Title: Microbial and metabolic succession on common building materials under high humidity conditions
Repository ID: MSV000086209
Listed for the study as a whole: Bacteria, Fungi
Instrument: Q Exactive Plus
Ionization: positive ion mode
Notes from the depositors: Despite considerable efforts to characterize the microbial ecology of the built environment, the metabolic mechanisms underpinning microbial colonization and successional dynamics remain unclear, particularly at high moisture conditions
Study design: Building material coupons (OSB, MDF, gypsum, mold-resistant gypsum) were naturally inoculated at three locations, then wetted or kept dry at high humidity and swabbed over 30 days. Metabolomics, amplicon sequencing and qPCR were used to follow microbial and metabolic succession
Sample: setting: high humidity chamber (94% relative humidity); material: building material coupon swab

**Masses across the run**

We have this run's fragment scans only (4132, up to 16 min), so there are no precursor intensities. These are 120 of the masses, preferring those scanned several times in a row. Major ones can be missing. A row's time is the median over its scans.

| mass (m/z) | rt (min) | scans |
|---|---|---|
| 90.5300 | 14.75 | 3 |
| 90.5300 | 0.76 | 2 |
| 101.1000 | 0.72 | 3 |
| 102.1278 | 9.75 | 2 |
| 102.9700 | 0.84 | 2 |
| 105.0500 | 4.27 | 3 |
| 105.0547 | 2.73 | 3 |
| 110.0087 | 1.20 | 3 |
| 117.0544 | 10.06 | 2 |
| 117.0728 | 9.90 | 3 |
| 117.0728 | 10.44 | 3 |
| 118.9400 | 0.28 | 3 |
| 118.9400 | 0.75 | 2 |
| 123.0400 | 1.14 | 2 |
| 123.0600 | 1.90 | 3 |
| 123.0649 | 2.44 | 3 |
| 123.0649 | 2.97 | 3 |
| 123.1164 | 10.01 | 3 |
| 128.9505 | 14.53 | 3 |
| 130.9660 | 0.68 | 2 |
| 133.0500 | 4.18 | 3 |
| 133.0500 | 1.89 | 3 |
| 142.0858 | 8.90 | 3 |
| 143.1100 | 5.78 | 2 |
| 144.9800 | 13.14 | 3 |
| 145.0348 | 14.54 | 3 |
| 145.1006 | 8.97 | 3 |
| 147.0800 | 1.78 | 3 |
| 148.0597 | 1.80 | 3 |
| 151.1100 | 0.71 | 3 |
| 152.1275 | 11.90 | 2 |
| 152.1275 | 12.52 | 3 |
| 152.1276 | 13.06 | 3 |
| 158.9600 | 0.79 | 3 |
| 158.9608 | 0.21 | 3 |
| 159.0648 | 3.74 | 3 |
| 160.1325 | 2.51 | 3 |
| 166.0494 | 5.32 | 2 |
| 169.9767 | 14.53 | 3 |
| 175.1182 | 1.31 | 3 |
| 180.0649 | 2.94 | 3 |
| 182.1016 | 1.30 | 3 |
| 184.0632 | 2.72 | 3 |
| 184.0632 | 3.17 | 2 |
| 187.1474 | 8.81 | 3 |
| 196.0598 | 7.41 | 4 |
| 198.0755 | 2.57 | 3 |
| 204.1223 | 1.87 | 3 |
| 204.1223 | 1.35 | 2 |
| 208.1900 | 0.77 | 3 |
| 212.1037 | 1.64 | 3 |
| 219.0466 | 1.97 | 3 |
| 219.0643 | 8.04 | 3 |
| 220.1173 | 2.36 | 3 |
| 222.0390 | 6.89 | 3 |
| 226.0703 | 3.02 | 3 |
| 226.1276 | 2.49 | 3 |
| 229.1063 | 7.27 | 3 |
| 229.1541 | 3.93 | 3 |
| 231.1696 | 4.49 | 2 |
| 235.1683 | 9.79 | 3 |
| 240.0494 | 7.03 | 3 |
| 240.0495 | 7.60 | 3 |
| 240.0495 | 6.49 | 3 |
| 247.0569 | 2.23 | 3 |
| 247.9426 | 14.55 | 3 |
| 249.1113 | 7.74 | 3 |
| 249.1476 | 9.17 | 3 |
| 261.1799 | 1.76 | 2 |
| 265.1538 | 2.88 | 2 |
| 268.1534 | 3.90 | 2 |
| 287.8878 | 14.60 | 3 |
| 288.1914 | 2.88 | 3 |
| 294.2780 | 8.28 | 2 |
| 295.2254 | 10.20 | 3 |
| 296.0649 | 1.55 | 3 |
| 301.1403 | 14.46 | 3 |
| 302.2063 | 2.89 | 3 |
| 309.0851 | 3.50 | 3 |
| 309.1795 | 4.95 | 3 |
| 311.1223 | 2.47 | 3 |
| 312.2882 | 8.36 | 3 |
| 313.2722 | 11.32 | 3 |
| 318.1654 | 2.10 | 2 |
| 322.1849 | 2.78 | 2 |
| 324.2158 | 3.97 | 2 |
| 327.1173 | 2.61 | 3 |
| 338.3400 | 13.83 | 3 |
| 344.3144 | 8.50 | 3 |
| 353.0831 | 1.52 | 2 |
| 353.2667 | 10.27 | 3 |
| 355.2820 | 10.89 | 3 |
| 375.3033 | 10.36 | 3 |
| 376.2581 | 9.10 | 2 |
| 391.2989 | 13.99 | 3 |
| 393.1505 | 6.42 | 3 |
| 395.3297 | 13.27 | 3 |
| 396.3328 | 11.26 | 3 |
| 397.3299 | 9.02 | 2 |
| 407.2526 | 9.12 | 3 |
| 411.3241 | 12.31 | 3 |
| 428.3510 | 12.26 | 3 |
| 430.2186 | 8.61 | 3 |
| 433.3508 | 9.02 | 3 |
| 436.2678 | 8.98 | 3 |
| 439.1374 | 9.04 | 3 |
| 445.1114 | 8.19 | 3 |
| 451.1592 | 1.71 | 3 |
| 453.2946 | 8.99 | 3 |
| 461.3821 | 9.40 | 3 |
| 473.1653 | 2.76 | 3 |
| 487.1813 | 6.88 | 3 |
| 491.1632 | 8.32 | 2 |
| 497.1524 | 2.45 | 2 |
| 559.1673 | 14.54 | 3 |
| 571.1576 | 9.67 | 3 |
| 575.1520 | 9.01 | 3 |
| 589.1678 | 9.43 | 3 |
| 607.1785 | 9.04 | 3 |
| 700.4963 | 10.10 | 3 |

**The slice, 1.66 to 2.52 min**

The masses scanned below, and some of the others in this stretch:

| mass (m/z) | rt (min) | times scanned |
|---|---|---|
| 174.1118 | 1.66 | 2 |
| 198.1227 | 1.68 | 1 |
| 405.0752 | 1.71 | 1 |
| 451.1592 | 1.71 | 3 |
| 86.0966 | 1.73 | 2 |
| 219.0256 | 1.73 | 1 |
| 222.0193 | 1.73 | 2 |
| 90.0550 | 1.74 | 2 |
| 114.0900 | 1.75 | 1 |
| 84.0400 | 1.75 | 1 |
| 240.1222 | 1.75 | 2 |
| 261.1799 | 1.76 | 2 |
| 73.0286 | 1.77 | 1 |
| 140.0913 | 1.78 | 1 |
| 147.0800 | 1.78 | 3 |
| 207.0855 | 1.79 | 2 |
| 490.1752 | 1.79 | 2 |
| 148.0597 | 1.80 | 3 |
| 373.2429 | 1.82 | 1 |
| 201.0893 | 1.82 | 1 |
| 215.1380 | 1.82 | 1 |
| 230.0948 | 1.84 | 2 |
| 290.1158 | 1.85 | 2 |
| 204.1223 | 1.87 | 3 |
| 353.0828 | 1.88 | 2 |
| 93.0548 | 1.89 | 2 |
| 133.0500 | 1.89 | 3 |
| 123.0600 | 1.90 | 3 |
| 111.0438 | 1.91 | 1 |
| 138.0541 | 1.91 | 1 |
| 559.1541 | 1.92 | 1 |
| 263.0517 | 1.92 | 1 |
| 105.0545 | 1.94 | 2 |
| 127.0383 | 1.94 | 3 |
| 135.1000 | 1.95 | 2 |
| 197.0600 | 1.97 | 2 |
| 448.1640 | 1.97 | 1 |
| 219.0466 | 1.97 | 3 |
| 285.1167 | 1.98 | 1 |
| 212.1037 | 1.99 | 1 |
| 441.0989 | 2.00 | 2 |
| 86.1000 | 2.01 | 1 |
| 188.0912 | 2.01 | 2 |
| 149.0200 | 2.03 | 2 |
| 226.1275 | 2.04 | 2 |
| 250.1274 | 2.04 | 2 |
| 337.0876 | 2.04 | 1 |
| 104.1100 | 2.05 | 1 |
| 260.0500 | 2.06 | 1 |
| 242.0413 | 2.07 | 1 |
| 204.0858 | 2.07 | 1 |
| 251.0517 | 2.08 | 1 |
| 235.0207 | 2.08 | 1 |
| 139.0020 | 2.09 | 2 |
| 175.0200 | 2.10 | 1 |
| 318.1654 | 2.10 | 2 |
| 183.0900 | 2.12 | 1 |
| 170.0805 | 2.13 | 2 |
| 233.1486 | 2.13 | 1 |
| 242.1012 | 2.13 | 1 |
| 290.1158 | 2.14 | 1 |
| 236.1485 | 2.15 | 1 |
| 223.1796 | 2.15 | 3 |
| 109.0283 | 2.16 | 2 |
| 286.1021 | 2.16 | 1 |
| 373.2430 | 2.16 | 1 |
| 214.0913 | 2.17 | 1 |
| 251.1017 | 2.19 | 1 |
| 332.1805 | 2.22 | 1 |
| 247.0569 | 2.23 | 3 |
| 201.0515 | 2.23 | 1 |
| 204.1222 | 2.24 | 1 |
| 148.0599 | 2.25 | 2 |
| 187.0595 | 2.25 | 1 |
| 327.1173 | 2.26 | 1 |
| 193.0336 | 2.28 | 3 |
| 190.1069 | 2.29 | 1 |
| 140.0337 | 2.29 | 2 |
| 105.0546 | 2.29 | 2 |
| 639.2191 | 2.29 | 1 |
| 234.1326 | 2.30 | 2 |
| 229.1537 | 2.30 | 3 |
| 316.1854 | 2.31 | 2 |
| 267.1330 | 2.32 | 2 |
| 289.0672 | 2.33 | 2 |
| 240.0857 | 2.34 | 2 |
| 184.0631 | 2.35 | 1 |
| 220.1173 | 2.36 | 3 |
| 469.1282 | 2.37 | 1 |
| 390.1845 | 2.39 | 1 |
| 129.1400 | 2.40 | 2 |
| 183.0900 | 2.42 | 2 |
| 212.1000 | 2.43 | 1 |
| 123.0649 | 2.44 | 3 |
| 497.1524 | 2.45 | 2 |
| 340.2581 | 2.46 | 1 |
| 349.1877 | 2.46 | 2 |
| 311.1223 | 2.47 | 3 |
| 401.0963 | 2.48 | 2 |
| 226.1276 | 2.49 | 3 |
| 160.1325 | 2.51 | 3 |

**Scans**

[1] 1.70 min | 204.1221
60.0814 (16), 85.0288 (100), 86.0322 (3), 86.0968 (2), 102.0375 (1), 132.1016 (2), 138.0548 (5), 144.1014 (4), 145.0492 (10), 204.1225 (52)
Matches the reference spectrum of Acetylcarnitine. Formula C9H18NO4, ion [M]+, structure CC(=O)OC(CC(=O)O)C[N+](C)(C)C. Lipid shorthand: CAR 2:0. No standard was run, so an isomer is possible. (Lipids and lipid-like molecules > Fatty Acyls).
Fragment ions:
  204.1225 C9H18NO4+ (precursor)
  145.0492 C6H9O4+ (*CC(CC(=O)O)OC(C)=O)
  144.1014 C7H14NO2+ loss of C2H4O2
  85.0288 C4H5O2+ acylcarnitine marker
  60.0814 C3H10N+ protonated trimethylamine

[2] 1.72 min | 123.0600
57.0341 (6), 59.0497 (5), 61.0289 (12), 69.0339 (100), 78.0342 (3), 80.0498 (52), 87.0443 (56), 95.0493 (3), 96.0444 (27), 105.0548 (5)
Small ions: 59.0497 C3H7O+.

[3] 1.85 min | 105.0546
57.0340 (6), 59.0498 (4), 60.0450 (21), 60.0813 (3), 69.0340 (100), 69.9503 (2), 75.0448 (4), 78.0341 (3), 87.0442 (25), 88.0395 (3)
Likely formula C4H8O3 ([M+H]+, ion C4H9O3+).
Fragment ions:
  87.0442 C4H7O2+ loss of H2O
  75.0448 C3H7O2+ loss of CH2O
  69.0340 C4H5O+ loss of 2 H2O
  59.0498 C3H7O+ loss of CH2O2
  57.0340 C3H5O+ loss of CH4O2

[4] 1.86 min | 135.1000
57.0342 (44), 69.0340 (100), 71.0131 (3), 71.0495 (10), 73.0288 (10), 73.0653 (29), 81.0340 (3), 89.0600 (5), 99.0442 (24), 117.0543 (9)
Small ions: 89.0600 C4H9O2+.

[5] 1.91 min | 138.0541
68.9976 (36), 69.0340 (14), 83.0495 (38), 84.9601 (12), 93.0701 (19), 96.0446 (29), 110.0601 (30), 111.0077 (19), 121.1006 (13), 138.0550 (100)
The ion is C7H8NO2+. Possibly formed in the source.
Fragment ions:
  138.0550 C7H8NO2+ (precursor)
  110.0601 C6H8NO+ loss of CO
  96.0446 C5H6NO+ loss of C2H2O
  83.0495 C5H7O+ loss of C2HNO
  69.0340 C4H5O+ loss of C3H3NO
  68.9976 C3HO2+ loss of C4H7N

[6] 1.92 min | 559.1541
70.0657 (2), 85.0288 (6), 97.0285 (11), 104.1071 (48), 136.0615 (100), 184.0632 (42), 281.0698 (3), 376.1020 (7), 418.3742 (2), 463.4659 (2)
Small ions: 136.0615 C5H6N5+, 104.1071 C5H14NO+, 97.0285 C5H5O2+, 85.0288 C4H5O2+. Possible markers: 136.0615 (protonated adenine), 104.1071 (choline).

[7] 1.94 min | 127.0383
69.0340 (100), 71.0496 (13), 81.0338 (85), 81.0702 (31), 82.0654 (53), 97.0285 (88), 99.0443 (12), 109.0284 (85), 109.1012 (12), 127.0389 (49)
The ion is C6H7O3+. Possibly formed in the source.
Fragment ions:
  127.0389 C6H7O3+ (precursor)
  109.0284 C6H5O2+ loss of H2O
  99.0443 C5H7O2+ loss of CO
  97.0285 C5H5O2+ loss of CH2O
  81.0338 C5H5O+ loss of CH2O2
  71.0496 C4H7O+ loss of C2O2
  69.0340 C4H5O+ loss of C2H2O2

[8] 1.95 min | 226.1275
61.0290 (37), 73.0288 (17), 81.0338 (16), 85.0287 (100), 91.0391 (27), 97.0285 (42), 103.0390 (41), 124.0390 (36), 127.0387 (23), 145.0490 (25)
The ion is C8H20NO6+. Likely class: Organooxygen compounds.
Fragment ions:
  145.0490 C6H9O4+
  127.0387 C6H7O3+
  103.0390 C4H7O3+
  97.0285 C5H5O2+
  91.0391 C3H7O3+
  85.0287 C4H5O2+
  81.0338 C5H5O+
  73.0288 C3H5O2+
  61.0290 C2H5O2+

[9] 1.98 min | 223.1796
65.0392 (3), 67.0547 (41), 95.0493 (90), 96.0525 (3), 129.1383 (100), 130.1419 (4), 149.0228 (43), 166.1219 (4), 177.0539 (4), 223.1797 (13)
Likely formula C13H22N2O ([M+H]+, ion C13H23N2O+).
Structure candidates for C13H22N2O [M+H]+, most likely first:
  Nigragillin, CC=CC=CC(=O)N1CC(C)N(C)CC1C (0.28)
  1-(2,4,6-trimethylpiperazin-1-yl)hexa-2,4-dien-1-one, CC=CC=CC(=O)N1C(C)CN(C)CC1C (0.10)
  other (0.62)
Fragment ions:
  223.1797 C13H23N2O+ (precursor)
  166.1219 C10H16NO+ loss of C3H7N
  129.1383 C7H17N2+ loss of C6H6O
  95.0493 C6H7O+
  67.0547 C5H7+

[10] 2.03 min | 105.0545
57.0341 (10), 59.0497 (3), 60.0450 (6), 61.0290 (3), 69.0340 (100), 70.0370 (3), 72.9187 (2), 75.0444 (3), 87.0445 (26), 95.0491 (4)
The ion is C4H9O3+.
Fragment ions:
  87.0445 C4H7O2+ loss of H2O
  69.0340 C4H5O+ loss of 2 H2O
  57.0341 C3H5O+ loss of CH4O2

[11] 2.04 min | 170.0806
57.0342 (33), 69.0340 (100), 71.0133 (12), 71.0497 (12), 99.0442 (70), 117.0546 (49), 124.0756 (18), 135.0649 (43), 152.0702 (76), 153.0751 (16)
Likely formula C8H11NO3 ([M+H]+, ion C8H12NO3+).
Fragment ions:
  152.0702 C8H10NO2+ loss of H2O
  124.0756 C7H10NO+ loss of CH2O2
  117.0546 C5H9O3+ loss of C3H3N
  99.0442 C5H7O2+ loss of C3H5NO
  71.0497 C4H7O+ loss of C4H5NO2
  71.0133 C3H3O2+ loss of C5H9NO
  69.0340 C4H5O+
  57.0342 C3H5O+

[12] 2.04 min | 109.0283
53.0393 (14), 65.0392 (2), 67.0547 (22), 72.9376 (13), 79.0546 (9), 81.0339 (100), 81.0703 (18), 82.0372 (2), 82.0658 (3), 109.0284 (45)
The ion is C6H5O2+.
Structure candidates, most likely first:
  1,4-benzoquinone, O=C1C=CC(=O)C=C1 as [M+H]+ (0.45)
  1,2-Benzoquinone, O=C1C=CC=CC1=O as [M+H]+ (0.16)
  Pyrogallol, Oc1cccc(O)c1O as [M+H-H2O]+ (0.04)
  Hydroxyquinol, Oc1ccc(O)c(O)c1 as [M+H-H2O]+ (0.04)
  other (0.31)
Fragment ions:
  109.0284 C6H5O2+ (precursor)
  81.0339 C5H5O+ loss of CO
  53.0393 C4H5+ loss of C2O2

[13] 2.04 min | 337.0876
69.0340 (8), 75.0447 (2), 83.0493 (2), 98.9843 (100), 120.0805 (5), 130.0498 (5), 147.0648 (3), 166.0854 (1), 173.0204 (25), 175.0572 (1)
Likely formula C9H21O11P ([M+H]+, ion C9H22O11P+).
Structure candidates for C9H21O11P [M+H]+, most likely first:
  O=P(O)(OCC(O)CO)OCC(O)C(O)C(O)C(O)CO (in silico) (0.17)
  other (0.83)
Fragment ions:
  173.0204 C3H10O6P+
  98.9843 H4O4P+
  69.0340 C4H5O+

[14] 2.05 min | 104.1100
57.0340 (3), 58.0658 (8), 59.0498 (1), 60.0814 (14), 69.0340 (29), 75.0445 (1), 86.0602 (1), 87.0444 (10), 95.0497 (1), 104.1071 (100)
No annotation.

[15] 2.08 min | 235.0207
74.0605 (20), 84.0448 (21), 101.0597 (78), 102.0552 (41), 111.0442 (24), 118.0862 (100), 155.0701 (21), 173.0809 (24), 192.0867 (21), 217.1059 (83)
Ion formula probably C6H12KO7+. This ion alone may not settle the call. Some main peaks are unassigned, so the spectrum may be mixed.

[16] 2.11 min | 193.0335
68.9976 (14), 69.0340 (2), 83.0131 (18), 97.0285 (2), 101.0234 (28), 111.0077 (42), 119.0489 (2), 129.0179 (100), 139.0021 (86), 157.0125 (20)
Likely formula C6H8O7 ([M+H]+, ion C6H9O7+).
Structure candidates for C6H8O7 [M+H]+, most likely first:
  Citric acid, O=C(O)CC(O)(CC(=O)O)C(=O)O (0.44)
  2,3,4,5-tetrahydroxy-6-oxohex-2-enoic acid, O=CC(O)C(O)C(O)=C(O)C(=O)O (0.17)
  2-[(3R)-3,5,5-trihydroxy-2-oxooxolan-3-yl]acetic acid, O=C(O)CC1(O)CC(O)(O)OC1=O (0.05)
  3,5,6-trihydroxy-4-oxooxane-2-carboxylic acid, O=C1C(O)C(O)OC(C(=O)O)C1O (0.05)
  other (0.29)
Fragment ions:
  157.0125 C6H5O5+ loss of 2 H2O
  129.0179 C5H5O4+ loss of CH2O2 + H2O
  111.0077 C5H3O3+
  101.0234 C4H5O3+ loss of C2H4O4
  83.0131 C4H3O2+
  68.9976 C3HO2+

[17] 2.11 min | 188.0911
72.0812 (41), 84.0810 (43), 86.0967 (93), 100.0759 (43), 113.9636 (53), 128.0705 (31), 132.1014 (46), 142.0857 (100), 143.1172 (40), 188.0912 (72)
Likely formula C8H13NO4 ([M+H]+, ion C8H14NO4+).
Fragment ions:
  188.0912 C8H14NO4+ (precursor)
  142.0857 C7H12NO2+ loss of CH2O2
  132.1014 C6H14NO2+ loss of C2O2
  128.0705 C6H10NO2+ loss of C2H4O2
  100.0759 C5H10NO+ loss of C3H4O3
  86.0967 C5H12N+
  84.0810 C5H10N+
  72.0812 C4H10N+

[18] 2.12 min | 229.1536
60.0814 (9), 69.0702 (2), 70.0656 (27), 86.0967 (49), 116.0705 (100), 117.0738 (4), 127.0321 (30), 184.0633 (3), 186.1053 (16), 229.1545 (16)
Putatively H-Ile-Pro-OH (C11H20N2O3, [M+H]+): CCC(C)C(N)C(=O)N1CCCC1C(=O)O No standard was run, so an isomer is possible. Compound class: Organic acids and derivatives / Carboxylic acids and derivatives.
Fragment ions:
  229.1545 C11H21N2O3+ (precursor)
  116.0705 C5H10NO2+
  86.0967 C5H12N+
  70.0656 C4H8N+
  69.0702 C5H9+

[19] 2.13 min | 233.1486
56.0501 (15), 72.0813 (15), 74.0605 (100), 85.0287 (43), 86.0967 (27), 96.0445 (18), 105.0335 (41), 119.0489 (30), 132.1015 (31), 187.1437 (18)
Ion formula probably C10H21N2O4+. Likely class: Carboxylic acids and derivatives.
Fragment ions:
  187.1437 C9H19N2O2+ loss of CH2O2
  132.1015 C6H14NO2+
  119.0489 C8H7O+
  105.0335 C7H5O+
  96.0445 C5H6NO+
  86.0967 C5H12N+
  85.0287 C4H5O2+
  74.0605 C3H8NO+
  72.0813 C4H10N+
  56.0501 C3H6N+

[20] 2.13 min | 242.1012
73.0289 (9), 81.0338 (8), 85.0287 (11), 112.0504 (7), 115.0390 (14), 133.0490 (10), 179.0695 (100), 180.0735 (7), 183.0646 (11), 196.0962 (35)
Likely formula C11H15NO5 ([M+H]+, ion C11H16NO5+). Likely class: Carboxylic acids and derivatives.
Fragment ions:
  196.0962 C10H14NO3+ loss of CH2O2
  183.0646 C9H11O4+ loss of C2H5NO
  179.0695 C10H11O3+ loss of CH5NO2
  133.0490 C5H9O4+
  115.0390 C5H7O3+
  85.0287 C4H5O2+
  81.0338 C5H5O+
  73.0289 C3H5O2+

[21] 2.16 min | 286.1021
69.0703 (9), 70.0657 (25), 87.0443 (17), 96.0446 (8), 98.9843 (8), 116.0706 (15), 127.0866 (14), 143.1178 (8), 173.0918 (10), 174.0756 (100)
Ion formula probably C11H16N3O6+.
Structure candidates for C11H15N3O6 [M+H]+, most likely first:
  CC(=O)NC1CC(n2ccc(=O)[nH]c2=O)OC1C(O)O (0.11)
  CC(=O)NC1C(CO)OC(n2ccc(=O)[nH]c2=O)C1O (0.08)
  CN1OCC2(CO)OC(n3ccc(=O)[nH]c3=O)C1C2O (0.07)
  CC1N(O)CC2OC(n3ccc(=O)[nH]c3=O)C(O)C21O (0.07)
  CNC=C(O)C1OC(n2ccc(=O)[nH]c2=O)C(O)C1O (0.06)
  other (0.61)
Fragment ions:
  174.0756 C7H12NO4+
  173.0918 C7H13N2O3+
  127.0866 C6H11N2O+
  116.0706 C5H10NO2+
  96.0446 C5H6NO+
  87.0443 C4H7O2+
  70.0657 C4H8N+
  69.0703 C5H9+

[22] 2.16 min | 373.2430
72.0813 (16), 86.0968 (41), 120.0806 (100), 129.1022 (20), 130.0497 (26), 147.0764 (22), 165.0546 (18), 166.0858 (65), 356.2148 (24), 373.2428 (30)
Likely formula C17H32N4O5 ([M+H]+, ion C17H33N4O5+).
Structure candidates for C17H32N4O5 [M+H]+, most likely first:
  Leu-Leu-Gln, CC(C)CC(N)C(=O)NC(CC(C)C)C(=O)NC(CCC(N)=O)C(=O)O (0.21)
  Ile-Ile-Gln, CCC(C)C(N)C(=O)NC(C(=O)NC(CCC(N)=O)C(=O)O)C(C)CC (0.11)
  Ile-Leu-Gln, CCC(C)C(N)C(=O)NC(CC(C)C)C(=O)NC(CCC(N)=O)C(=O)O (0.08)
  Leu-Ile-Gln, CCC(C)C(NC(=O)C(N)CC(C)C)C(=O)NC(CCC(N)=O)C(=O)O (0.04)
  other (0.56)
Fragment ions:
  373.2428 C17H33N4O5+ (precursor)
  166.0858 C9H12NO2+
  165.0546 C9H9O3+
  147.0764 C5H11N2O3+
  130.0497 C5H8NO3+
  129.1022 C6H13N2O+
  120.0806 C8H10N+
  86.0968 C5H12N+
  72.0813 C4H10N+

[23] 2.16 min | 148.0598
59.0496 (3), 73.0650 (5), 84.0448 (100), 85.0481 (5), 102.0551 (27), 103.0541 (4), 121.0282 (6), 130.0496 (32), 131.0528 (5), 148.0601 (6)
[M+H]+ of glutamic acid (C5H9NO4); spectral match. NC(CCC(=O)O)C(=O)O Isomers are not excluded. Compound class: Organic acids and derivatives / Carboxylic acids and derivatives.
Fragment ions:
  148.0601 C5H10NO4+ (precursor)
  130.0496 C5H8NO3+ loss of H2O
  102.0551 C4H8NO2+ loss of CH2O2
  84.0448 C4H6NO+ loss of CH2O2 + H2O

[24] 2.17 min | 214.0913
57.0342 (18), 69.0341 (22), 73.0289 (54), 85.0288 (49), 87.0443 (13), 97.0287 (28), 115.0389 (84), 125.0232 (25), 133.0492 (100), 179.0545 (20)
The ion is C6H16NO7+.
Fragment ions:
  179.0545 C6H11O6+ loss of H2O + NH3
  133.0492 C5H9O4+
  125.0232 C6H5O3+
  115.0389 C5H7O3+
  97.0287 C5H5O2+
  87.0443 C4H7O2+
  85.0288 C4H5O2+
  73.0289 C3H5O2+
  69.0341 C4H5O+
  57.0342 C3H5O+

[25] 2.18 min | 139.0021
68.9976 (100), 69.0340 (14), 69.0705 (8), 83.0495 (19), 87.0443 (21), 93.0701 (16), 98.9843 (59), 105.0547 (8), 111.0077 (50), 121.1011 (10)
The ion is C6H3O4+. Possibly formed in the source.
Fragment ions:
  111.0077 C5H3O3+ loss of CO
  68.9976 C3HO2+ loss of C3H2O2

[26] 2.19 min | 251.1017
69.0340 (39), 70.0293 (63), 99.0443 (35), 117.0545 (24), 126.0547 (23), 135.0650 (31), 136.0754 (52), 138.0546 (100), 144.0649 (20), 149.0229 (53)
Likely formula C12H14N2O4 ([M+H]+, ion C12H15N2O4+).
Fragment ions:
  149.0229 C8H5O3+
  144.0649 C6H10NO3+
  138.0546 C7H8NO2+
  136.0754 C8H10NO+
  135.0650 C5H11O4+
  126.0547 C6H8NO2+
  117.0545 C5H9O3+
  99.0443 C5H7O2+
  70.0293 C3H4NO+
  69.0340 C4H5O+

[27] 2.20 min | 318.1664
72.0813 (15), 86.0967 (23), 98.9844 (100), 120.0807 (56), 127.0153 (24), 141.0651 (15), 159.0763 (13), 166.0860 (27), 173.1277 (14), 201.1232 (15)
Ion formula probably C16H25NNaO4+.
Fragment ions:
  166.0860 C9H12NO2+
  127.0153 C7H4NaO+
  120.0807 C8H10N+
  86.0967 C5H12N+
  72.0813 C4H10N+

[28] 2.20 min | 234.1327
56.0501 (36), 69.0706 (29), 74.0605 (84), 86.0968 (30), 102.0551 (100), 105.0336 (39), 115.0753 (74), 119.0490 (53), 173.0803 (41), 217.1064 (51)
Likely formula C10H19NO5 ([M+H]+, ion C10H20NO5+). Likely class: Carboxylic acids and derivatives.
Fragment ions:
  217.1064 C10H17O5+ loss of NH3
  173.0803 C8H13O4+ loss of C2H7NO
  119.0490 C8H7O+
  115.0753 C6H11O2+
  105.0336 C7H5O+
  102.0551 C4H8NO2+
  86.0968 C5H12N+
  74.0605 C3H8NO+
  69.0706 C5H9+
  56.0501 C3H6N+

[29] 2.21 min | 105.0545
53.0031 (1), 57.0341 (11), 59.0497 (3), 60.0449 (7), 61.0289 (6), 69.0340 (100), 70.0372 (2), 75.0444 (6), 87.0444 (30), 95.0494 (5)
The ion is C4H9O3+.
Fragment ions:
  87.0444 C4H7O2+ loss of H2O
  75.0444 C3H7O2+ loss of CH2O
  69.0340 C4H5O+ loss of 2 H2O
  61.0289 C2H5O2+ loss of C2H4O
  57.0341 C3H5O+ loss of CH4O2

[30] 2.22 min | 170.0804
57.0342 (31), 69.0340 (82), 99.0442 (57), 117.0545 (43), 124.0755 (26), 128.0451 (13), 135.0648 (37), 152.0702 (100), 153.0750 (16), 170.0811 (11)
Likely formula C8H11NO3 ([M+H]+, ion C8H12NO3+).
Fragment ions:
  170.0811 C8H12NO3+ (precursor)
  152.0702 C8H10NO2+ loss of H2O
  124.0755 C7H10NO+ loss of CH2O2
  117.0545 C5H9O3+ loss of C3H3N
  99.0442 C5H7O2+ loss of C3H5NO
  69.0340 C4H5O+
  57.0342 C3H5O+

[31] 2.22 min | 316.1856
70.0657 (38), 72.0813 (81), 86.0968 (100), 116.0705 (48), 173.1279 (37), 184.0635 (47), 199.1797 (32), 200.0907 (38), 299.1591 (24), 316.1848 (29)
Likely formula C14H25N3O5 ([M+H]+, ion C14H26N3O5+). Likely class: Carboxylic acids and derivatives.
Structure candidates for C14H25N3O5 [M+H]+, most likely first:
  Leu-Ser-Pro, CC(C)CC(N)C(=O)NC(CO)C(=O)N1CCCC1C(=O)O (0.21)
  Ser-Leu-Pro, CC(C)CC(NC(=O)C(N)CO)C(=O)N1CCCC1C(=O)O (0.16)
  Ser-Ile-Pro, CCC(C)C(NC(=O)C(N)CO)C(=O)N1CCCC1C(=O)O (0.08)
  CC(C)CC(NC(=O)C1OC1C(=O)O)C(=O)NCCCCN (0.05)
  Ile-Ser-Pro, CCC(C)C(N)C(=O)NC(CO)C(=O)N1CCCC1C(=O)O (0.05)
  other (0.45)
Fragment ions:
  316.1848 C14H26N3O5+ (precursor)
  299.1591 C14H23N2O5+ loss of NH3
  200.0907 C9H14NO4+
  199.1797 C11H23N2O+
  184.0635 C11H8N2O+•
  173.1279 C8H17N2O2+
  116.0705 C5H10NO2+
  86.0968 C5H12N+
  72.0813 C4H10N+
  70.0657 C4H8N+

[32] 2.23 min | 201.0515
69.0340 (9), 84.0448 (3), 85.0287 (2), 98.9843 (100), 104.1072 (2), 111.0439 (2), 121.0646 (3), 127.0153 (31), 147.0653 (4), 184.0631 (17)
Likely formula C5H13O6P ([M+H]+, ion C5H14O6P+).
Structure candidates for C5H13O6P [M+H]+, most likely first:
  1,3-dihydroxypropan-2-yl ethyl hydrogen phosphate, CCOP(=O)(O)OC(CO)CO (0.28)
  2,3-dihydroxypropyl ethyl hydrogen phosphate, CCOP(=O)(O)OCC(O)CO (0.21)
  other (0.51)
Fragment ions:
  127.0153 C2H8O4P+ loss of C3H6O2
  98.9843 H4O4P+
  69.0340 C4H5O+

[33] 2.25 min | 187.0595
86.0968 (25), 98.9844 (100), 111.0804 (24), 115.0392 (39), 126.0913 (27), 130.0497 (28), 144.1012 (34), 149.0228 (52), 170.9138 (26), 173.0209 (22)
Small ions: 130.0497 C5H8NO3+, 115.0392 C5H7O3+, 111.0804 C7H11O+.

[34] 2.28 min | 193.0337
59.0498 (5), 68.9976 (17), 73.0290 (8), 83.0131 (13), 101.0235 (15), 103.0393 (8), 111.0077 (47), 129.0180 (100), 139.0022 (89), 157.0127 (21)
Likely formula C6H8O7 ([M+H]+, ion C6H9O7+). Likely class: Carboxylic acids and derivatives.
Structure candidates for C6H8O7 [M+H]+, most likely first:
  Citric acid, O=C(O)CC(O)(CC(=O)O)C(=O)O (0.44)
  2,3,4,5-tetrahydroxy-6-oxohex-2-enoic acid, O=CC(O)C(O)C(O)=C(O)C(=O)O (0.17)
  2-[(3R)-3,5,5-trihydroxy-2-oxooxolan-3-yl]acetic acid, O=C(O)CC1(O)CC(O)(O)OC1=O (0.05)
  3,5,6-trihydroxy-4-oxooxane-2-carboxylic acid, O=C1C(O)C(O)OC(C(=O)O)C1O (0.05)
  other (0.29)
Fragment ions:
  157.0127 C6H5O5+ loss of 2 H2O
  129.0180 C5H5O4+ loss of CH2O2 + H2O
  111.0077 C5H3O3+
  103.0393 C4H7O3+ loss of C2H2O4
  101.0235 C4H5O3+ loss of C2H4O4
  83.0131 C4H3O2+
  73.0290 C3H5O2+
  68.9976 C3HO2+
  59.0498 C3H7O+

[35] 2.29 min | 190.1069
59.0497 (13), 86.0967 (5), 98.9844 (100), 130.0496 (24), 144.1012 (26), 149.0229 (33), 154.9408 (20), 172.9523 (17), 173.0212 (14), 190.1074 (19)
The ion is C8H16NO4+. Some main peaks are unassigned, so the spectrum may be mixed.

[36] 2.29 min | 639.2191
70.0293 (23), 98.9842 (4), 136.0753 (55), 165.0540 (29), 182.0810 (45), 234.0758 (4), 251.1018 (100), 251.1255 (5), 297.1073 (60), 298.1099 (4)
Small ions: 70.0293 C3H4NO+. Ranked ion formulas (unconfirmed): C23H40N2NaO17+, score 0.12.

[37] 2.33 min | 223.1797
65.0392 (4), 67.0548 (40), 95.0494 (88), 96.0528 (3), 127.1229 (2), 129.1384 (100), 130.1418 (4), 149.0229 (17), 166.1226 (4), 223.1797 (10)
The ion is C13H23N2O+.
Fragment ions:
  223.1797 C13H23N2O+ (precursor)
  129.1384 C7H17N2+ loss of C6H6O
  95.0494 C6H7O+
  67.0548 C5H7+
  65.0392 C5H5+

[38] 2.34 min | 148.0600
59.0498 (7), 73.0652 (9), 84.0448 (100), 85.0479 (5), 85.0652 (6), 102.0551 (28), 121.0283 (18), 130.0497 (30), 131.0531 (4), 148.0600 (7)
glutamic acid, C5H9NO4, [M+H]+, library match (level 2). SMILES NC(CCC(=O)O)C(=O)O Isomers are not excluded.
Fragment ions:
  148.0600 C5H10NO4+ (precursor)
  130.0497 C5H8NO3+ loss of H2O
  102.0551 C4H8NO2+ loss of CH2O2
  84.0448 C4H6NO+ loss of CH2O2 + H2O

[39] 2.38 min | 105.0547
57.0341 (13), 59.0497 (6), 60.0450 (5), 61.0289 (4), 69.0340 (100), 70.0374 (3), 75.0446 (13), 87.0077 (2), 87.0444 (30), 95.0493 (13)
The ion is C4H9O3+.
Fragment ions:
  87.0444 C4H7O2+ loss of H2O
  75.0446 C3H7O2+ loss of CH2O
  69.0340 C4H5O+ loss of 2 H2O
  59.0497 C3H7O+ loss of CH2O2
  57.0341 C3H5O+ loss of CH4O2

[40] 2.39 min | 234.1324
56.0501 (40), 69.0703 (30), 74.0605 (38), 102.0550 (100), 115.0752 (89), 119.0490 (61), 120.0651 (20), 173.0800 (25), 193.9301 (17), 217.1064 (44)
Likely formula C10H19NO5 ([M+H]+, ion C10H20NO5+). Likely class: Carboxylic acids and derivatives.
Fragment ions:
  217.1064 C10H17O5+ loss of NH3
  173.0800 C8H13O4+ loss of C2H7NO
  120.0651 C4H10NO3+
  119.0490 C8H7O+
  115.0752 C6H11O2+
  102.0550 C4H8NO2+
  74.0605 C3H8NO+
  69.0703 C5H9+
  56.0501 C3H6N+

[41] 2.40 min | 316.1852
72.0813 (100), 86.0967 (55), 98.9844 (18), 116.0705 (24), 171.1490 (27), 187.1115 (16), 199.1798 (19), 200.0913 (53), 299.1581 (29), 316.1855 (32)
Likely formula C14H25N3O5 ([M+H]+, ion C14H26N3O5+). Likely class: Carboxylic acids and derivatives.
Structure candidates for C14H25N3O5 [M+H]+, most likely first:
  CC(C)CC(NC(=O)C1OC1C(=O)O)C(=O)NCCCCN (0.18)
  CCC(C)C(NC(=O)C1OC1C(=O)O)C(=O)NCCCCN (0.16)
  other (0.66)
Fragment ions:
  316.1855 C14H26N3O5+ (precursor)
  200.0913 C9H14NO4+
  199.1798 C11H23N2O+
  187.1115 C13H15O+
  171.1490 C9H19N2O+
  116.0705 C5H10NO2+
  86.0967 C5H12N+
  72.0813 C4H10N+

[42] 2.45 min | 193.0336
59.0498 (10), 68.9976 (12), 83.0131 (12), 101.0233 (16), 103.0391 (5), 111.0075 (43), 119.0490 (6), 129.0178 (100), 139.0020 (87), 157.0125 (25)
Likely formula C6H8O7 ([M+H]+, ion C6H9O7+). Likely class: Carboxylic acids and derivatives.
Structure candidates for C6H8O7 [M+H]+, most likely first:
  Citric acid, O=C(O)CC(O)(CC(=O)O)C(=O)O (0.44)
  2,3,4,5-tetrahydroxy-6-oxohex-2-enoic acid, O=CC(O)C(O)C(O)=C(O)C(=O)O (0.17)
  2-[(3R)-3,5,5-trihydroxy-2-oxooxolan-3-yl]acetic acid, O=C(O)CC1(O)CC(O)(O)OC1=O (0.05)
  3,5,6-trihydroxy-4-oxooxane-2-carboxylic acid, O=C1C(O)C(O)OC(C(=O)O)C1O (0.05)
  other (0.29)
Fragment ions:
  157.0125 C6H5O5+ loss of 2 H2O
  129.0178 C5H5O4+ loss of CH2O2 + H2O
  111.0075 C5H3O3+
  103.0391 C4H7O3+ loss of C2H2O4
  101.0233 C4H5O3+ loss of C2H4O4
  83.0131 C4H3O2+
  68.9976 C3HO2+
  59.0498 C3H7O+

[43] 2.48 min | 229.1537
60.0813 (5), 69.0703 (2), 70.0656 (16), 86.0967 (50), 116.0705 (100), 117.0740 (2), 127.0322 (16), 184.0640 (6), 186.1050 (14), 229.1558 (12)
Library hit: H-Ile-Pro-OH; C11H20N2O3; [M+H]+; CCC(C)C(N)C(=O)N1CCCC1C(=O)O. Regioisomers cannot be ruled out by MS2. (Carboxylic acids and derivatives).
Fragment ions:
  229.1558 C11H21N2O3+ (precursor)
  116.0705 C5H10NO2+
  86.0967 C5H12N+
  70.0656 C4H8N+
  69.0703 C5H9+

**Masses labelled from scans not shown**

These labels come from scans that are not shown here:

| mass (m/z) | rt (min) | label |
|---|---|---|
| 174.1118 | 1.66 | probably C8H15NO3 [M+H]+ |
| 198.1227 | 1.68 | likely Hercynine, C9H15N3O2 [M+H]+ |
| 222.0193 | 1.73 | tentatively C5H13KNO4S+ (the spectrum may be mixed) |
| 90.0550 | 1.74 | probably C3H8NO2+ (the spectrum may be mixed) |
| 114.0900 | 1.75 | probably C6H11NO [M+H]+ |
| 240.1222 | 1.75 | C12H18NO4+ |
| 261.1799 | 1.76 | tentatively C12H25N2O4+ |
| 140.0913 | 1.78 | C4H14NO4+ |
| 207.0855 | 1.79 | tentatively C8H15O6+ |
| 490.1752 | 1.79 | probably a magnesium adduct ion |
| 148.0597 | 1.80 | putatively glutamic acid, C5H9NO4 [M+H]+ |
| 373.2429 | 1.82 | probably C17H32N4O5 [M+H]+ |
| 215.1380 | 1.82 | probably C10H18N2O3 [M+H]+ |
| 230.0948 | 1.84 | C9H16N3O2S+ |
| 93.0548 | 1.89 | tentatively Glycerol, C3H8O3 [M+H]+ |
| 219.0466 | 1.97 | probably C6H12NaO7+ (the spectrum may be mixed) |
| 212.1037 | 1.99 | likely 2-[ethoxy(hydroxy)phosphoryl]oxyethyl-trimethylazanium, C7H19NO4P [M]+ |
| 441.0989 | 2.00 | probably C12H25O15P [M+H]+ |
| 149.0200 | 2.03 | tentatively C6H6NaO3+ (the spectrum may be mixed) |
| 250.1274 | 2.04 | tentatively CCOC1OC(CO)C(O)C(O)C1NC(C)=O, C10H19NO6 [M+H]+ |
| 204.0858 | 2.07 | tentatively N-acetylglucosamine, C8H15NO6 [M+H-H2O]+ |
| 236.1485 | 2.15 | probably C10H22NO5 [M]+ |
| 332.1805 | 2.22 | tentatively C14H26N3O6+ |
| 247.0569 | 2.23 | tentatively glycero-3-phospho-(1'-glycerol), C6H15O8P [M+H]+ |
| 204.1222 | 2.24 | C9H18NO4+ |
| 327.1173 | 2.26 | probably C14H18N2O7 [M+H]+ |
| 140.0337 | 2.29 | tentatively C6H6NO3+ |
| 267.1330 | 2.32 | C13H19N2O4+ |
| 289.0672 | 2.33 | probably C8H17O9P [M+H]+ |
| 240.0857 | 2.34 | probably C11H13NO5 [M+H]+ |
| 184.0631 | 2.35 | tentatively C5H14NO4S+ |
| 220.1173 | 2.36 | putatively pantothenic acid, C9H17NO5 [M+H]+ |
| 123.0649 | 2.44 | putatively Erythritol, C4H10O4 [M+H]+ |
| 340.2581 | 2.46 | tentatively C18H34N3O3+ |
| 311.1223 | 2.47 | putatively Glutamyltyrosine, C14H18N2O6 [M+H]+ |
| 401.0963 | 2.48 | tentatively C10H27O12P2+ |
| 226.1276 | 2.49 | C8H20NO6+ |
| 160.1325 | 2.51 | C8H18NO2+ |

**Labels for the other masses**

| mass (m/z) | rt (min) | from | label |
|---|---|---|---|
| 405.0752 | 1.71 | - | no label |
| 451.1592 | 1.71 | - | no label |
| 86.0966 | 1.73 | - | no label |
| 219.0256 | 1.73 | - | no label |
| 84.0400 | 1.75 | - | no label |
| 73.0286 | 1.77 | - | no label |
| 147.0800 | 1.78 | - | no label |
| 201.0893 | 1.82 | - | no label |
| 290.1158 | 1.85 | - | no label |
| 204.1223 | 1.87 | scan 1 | putatively Acetylcarnitine, C9H18NO4 [M]+ |
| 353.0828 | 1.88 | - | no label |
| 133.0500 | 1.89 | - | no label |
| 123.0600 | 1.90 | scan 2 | no label |
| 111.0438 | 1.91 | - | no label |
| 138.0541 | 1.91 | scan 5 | C7H8NO2+ |
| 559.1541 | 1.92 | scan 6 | no label |
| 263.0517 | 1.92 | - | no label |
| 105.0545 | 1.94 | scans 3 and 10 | probably C4H8O3 [M+H]+ |
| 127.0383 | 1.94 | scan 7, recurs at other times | C6H7O3+ (perhaps background, or a peak's tail) |
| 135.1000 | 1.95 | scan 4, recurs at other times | no label (perhaps background, or a peak's tail) |
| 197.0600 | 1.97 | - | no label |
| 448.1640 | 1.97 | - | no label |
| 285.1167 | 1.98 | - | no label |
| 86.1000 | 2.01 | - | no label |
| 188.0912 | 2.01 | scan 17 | probably C8H13NO4 [M+H]+ |
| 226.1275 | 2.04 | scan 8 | C8H20NO6+ |
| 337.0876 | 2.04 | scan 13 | probably C9H21O11P [M+H]+ |
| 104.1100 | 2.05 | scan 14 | no label |
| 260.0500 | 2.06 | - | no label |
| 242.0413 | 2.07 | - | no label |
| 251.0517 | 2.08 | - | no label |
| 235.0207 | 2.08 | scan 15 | tentatively C6H12KO7+ (the spectrum may be mixed) |
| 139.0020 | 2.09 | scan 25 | C6H3O4+ |
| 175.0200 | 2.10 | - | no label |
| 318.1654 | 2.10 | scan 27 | tentatively C16H25NNaO4+ |
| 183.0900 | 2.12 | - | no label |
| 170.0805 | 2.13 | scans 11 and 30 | probably C8H11NO3 [M+H]+ |
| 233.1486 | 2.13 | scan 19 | tentatively C10H21N2O4+ |
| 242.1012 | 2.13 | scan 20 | probably C11H15NO5 [M+H]+ |
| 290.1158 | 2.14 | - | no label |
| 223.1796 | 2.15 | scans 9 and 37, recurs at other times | probably C13H22N2O [M+H]+ (perhaps background, or a peak's tail) |
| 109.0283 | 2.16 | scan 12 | C6H5O2+ |
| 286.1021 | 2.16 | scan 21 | tentatively C11H16N3O6+ |
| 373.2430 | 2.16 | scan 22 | probably C17H32N4O5 [M+H]+ |
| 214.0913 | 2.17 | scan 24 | C6H16NO7+ |
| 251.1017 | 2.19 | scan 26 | probably C12H14N2O4 [M+H]+ |
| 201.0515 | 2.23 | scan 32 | probably C5H13O6P [M+H]+ |
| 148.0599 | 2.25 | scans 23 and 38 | putatively glutamic acid, C5H9NO4 [M+H]+ |
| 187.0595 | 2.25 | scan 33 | no label |
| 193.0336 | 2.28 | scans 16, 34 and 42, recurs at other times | probably C6H8O7 [M+H]+ (perhaps background, or a peak's tail) |
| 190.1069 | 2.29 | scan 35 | probably C8H16NO4+ (the spectrum may be mixed) |
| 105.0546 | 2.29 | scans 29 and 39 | C4H9O3+ |
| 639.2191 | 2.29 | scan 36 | no label |
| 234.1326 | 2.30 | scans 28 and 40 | probably C10H19NO5 [M+H]+ |
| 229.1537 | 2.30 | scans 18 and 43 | putatively H-Ile-Pro-OH or an isomer, C11H20N2O3 [M+H]+ |
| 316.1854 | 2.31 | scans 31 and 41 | probably C14H25N3O5 [M+H]+ |
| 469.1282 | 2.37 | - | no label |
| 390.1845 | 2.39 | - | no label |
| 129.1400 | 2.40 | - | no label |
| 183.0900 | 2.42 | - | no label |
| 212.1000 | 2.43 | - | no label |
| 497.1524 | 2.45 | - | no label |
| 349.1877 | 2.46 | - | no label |